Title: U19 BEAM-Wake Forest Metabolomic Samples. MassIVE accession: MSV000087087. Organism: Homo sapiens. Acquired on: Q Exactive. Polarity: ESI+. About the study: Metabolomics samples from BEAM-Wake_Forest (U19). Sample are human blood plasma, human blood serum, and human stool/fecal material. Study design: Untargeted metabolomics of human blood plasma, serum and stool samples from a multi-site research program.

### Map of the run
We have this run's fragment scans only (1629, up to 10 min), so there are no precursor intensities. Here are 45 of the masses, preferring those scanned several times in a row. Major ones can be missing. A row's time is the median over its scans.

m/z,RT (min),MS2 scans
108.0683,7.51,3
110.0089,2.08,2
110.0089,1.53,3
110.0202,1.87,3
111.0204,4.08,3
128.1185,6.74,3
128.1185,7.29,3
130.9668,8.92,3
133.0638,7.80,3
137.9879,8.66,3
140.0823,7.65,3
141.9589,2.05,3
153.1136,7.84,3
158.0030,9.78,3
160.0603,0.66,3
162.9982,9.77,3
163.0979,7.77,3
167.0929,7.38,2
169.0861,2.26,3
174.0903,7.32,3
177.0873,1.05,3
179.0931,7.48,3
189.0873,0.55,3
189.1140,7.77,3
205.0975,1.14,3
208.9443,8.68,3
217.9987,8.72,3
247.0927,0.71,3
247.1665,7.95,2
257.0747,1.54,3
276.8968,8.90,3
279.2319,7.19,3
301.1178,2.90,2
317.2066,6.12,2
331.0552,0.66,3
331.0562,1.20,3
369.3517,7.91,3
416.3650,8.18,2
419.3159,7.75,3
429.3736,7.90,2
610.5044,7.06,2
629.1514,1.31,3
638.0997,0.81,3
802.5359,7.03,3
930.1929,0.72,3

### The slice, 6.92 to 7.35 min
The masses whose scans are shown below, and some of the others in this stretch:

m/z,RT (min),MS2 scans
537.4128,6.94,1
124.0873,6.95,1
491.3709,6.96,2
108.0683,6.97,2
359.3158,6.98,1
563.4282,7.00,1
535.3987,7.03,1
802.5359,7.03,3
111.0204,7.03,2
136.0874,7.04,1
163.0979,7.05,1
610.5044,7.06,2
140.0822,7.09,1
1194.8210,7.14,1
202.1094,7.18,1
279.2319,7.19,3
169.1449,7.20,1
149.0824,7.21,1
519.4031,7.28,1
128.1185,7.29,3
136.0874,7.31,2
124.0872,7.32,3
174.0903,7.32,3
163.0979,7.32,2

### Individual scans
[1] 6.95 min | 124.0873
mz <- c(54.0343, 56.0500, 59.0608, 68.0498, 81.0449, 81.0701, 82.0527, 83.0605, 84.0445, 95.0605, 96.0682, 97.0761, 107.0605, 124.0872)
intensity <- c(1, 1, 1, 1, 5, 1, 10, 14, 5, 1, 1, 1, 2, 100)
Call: The ion is C6H10N3+.
Annotated peaks:
  124.0872 precursor
  107.0605 C6H7N2+
  97.0761 C5H9N2+
  95.0605 C5H7N2+
  83.0605 C4H7N2+
  81.0449 C4H5N2+
  68.0498 C4H6N+
  59.0608 C2H7N2+
  56.0500 C3H6N+
  54.0343 C3H4N+

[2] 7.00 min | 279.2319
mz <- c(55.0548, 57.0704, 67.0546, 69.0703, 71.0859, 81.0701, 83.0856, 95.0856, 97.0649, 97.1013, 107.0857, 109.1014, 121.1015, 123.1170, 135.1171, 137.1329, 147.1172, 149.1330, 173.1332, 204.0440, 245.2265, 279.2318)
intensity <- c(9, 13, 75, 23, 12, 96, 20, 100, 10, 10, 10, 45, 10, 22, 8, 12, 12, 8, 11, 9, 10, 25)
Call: The ion is C18H31O2+. Class: Fatty Acyls.
Annotated peaks:
  279.2318 precursor
  149.1330 C11H17+
  147.1172 C11H15+
  137.1329 C10H17+
  135.1171 C10H15+
  123.1170 C9H15+
  121.1015 C9H13+
  109.1014 C8H13+
  107.0857 C8H11+
  97.1013 C7H13+
  97.0649 C6H9O+
  95.0856 C7H11+
  83.0856 C6H11+
  81.0701 C6H9+
  71.0859 C5H11+
  69.0703 C5H9+
  67.0546 C5H7+
  57.0704 C4H9+
  55.0548 C4H7+

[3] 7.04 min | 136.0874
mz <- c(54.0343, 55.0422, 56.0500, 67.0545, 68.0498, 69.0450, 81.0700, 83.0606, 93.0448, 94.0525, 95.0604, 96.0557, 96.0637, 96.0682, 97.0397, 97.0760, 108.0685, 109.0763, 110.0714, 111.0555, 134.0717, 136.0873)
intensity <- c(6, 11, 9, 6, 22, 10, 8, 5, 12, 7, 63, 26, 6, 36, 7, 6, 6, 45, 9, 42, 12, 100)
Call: The ion is C7H10N3+.
Annotated peaks:
  136.0873 precursor
  110.0714 C5H8N3+
  109.0763 C6H9N2+
  97.0760 C5H9N2+
  96.0557 C4H6N3+
  95.0604 C5H7N2+
  94.0525 C5H6N2+•
  93.0448 C5H5N2+
  83.0606 C4H7N2+
  81.0700 C6H9+
  69.0450 C3H5N2+
  68.0498 C4H6N+
  67.0545 C5H7+
  56.0500 C3H6N+
  54.0343 C3H4N+

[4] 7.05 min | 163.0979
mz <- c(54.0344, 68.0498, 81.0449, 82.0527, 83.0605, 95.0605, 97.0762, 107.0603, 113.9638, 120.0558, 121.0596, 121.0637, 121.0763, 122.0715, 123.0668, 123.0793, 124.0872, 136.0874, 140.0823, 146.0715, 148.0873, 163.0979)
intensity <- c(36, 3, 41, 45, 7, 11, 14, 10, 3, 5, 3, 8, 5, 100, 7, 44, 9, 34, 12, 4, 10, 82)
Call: The ion is C8H11N4+.
Annotated peaks:
  163.0979 precursor
  136.0874 C7H10N3+
  124.0872 C6H10N3+
  123.0793 C6H9N3+•
  123.0668 C5H7N4+
  122.0715 C6H8N3+
  121.0763 C7H9N2+
  120.0558 C6H6N3+
  107.0603 C6H7N2+
  97.0762 C5H9N2+
  95.0605 C5H7N2+
  83.0605 C4H7N2+
  81.0449 C4H5N2+
  54.0344 C3H4N+

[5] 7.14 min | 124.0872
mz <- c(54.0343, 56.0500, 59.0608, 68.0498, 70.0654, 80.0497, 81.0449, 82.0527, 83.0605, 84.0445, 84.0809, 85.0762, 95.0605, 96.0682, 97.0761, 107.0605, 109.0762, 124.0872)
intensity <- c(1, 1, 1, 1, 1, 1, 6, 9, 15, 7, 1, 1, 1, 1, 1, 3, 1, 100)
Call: The ion is C6H10N3+.
Annotated peaks:
  124.0872 precursor
  107.0605 C6H7N2+
  97.0761 C5H9N2+
  95.0605 C5H7N2+
  83.0605 C4H7N2+
  81.0449 C4H5N2+
  80.0497 C5H6N+
  70.0654 C4H8N+
  68.0498 C4H6N+
  59.0608 C2H7N2+
  56.0500 C3H6N+
  54.0343 C3H4N+

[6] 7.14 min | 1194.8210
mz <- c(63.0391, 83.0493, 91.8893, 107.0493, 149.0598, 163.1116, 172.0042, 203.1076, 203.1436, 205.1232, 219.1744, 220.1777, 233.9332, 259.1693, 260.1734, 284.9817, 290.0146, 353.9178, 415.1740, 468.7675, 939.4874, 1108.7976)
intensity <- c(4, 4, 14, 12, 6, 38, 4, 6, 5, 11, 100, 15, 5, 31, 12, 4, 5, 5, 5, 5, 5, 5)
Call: [M+NH4]+ of C73H108O12; best candidate, uncertain: Antioxidant 1010, CC(C)(C)c1cc(CCC(=O)OCC(COC(=O)CCc2cc(C(C)(C)C)c(O)c(C(C)(C)C)c2)(COC(=O)CCc2cc(C(C)(C)C)c(O)c(C(C)(C)C)c2)COC(=O)CCc2cc(C(C)(C)C)c(O)c(C(C)(C)C)c2)cc(C(C)(C)C)c1O.
Annotated peaks:
  290.0146 C9H8NO10+
  259.1693 C17H23O2+
  219.1744 C15H23O+
  205.1232 C13H17O2+
  203.1436 C14H19O+
  203.1076 C13H15O2+
  163.1116 C11H15O+
  149.0598 C9H9O2+
  107.0493 C7H7O+
  83.0493 C5H7O+
Ranked candidates for C73H108O12 [M+NH4]+:
  Antioxidant 1010, CC(C)(C)c1cc(CCC(=O)OCC(COC(=O)CCc2cc(C(C)(C)C)c(O)c(C(C)(C)C)c2)(COC(=O)CCc2cc(C(C)(C)C)c(O)c(C(C)(C)C)c2)COC(=O)CCc2cc(C(C)(C)C)c(O)c(C(C)(C)C)c2)cc(C(C)(C)C)c1O: 54%
  other: 46%

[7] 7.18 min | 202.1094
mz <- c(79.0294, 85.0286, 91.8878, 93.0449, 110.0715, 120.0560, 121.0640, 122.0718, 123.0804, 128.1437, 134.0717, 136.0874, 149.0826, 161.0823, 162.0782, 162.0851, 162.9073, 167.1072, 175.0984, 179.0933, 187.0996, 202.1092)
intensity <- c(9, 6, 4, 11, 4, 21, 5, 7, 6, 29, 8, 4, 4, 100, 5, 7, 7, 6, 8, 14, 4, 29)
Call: The ion is C10H12N5+.
Annotated peaks:
  202.1092 precursor
  175.0984 C9H11N4+
  162.0782 C7H8N5+
  161.0823 C8H9N4+
  134.0717 C7H8N3+
  122.0718 C6H8N3+
  120.0560 C6H6N3+
  93.0449 C5H5N2+
  79.0294 C4H3N2+

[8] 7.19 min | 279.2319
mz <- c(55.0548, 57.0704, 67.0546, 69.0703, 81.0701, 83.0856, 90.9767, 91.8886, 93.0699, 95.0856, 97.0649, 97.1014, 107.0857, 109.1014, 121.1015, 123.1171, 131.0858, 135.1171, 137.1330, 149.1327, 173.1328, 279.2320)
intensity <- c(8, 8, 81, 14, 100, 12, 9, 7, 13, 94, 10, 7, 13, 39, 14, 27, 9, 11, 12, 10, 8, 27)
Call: The ion is C18H31O2+. Class: Fatty Acyls.
Annotated peaks:
  279.2320 precursor
  149.1327 C11H17+
  137.1330 C10H17+
  135.1171 C10H15+
  131.0858 C10H11+
  123.1171 C9H15+
  121.1015 C9H13+
  109.1014 C8H13+
  107.0857 C8H11+
  97.1014 C7H13+
  97.0649 C6H9O+
  95.0856 C7H11+
  93.0699 C7H9+
  83.0856 C6H11+
  81.0701 C6H9+
  69.0703 C5H9+
  67.0546 C5H7+
  57.0704 C4H9+
  55.0548 C4H7+

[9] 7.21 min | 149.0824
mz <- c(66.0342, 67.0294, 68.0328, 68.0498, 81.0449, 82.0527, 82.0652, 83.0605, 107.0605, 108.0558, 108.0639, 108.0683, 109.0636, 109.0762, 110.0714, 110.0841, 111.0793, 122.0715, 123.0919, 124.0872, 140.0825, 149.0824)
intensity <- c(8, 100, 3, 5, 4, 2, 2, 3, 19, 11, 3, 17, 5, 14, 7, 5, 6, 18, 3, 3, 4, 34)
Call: The ion is C7H9N4+.
Annotated peaks:
  149.0824 precursor
  122.0715 C6H8N3+
  110.0714 C5H8N3+
  109.0762 C6H9N2+
  108.0683 C6H8N2+•
  108.0558 C5H6N3+
  107.0605 C6H7N2+
  68.0498 C4H6N+
  67.0294 C3H3N2+
  66.0342 C4H4N+

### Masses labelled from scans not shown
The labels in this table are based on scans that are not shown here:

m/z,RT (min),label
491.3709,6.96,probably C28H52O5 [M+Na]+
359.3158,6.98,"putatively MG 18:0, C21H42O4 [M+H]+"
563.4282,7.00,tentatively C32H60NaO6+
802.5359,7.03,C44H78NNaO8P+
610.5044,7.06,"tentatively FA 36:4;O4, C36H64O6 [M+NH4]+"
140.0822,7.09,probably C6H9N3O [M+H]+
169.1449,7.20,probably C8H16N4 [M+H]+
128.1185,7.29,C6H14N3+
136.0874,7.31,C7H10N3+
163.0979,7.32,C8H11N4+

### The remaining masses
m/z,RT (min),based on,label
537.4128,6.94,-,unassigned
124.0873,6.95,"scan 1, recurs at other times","C6H10N3+ (perhaps background, or a peak's tail)"
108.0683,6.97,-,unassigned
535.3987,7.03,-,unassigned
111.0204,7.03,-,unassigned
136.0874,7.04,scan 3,C7H10N3+
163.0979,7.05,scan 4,C8H11N4+
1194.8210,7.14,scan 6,"tentatively Antioxidant 1010, C73H108O12 [M+NH4]+, usually a lab contaminant"
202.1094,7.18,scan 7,C10H12N5+
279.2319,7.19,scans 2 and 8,C18H31O2+
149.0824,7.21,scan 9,C7H9N4+
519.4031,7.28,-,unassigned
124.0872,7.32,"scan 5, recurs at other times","C6H10N3+ (perhaps background, or a peak's tail)"
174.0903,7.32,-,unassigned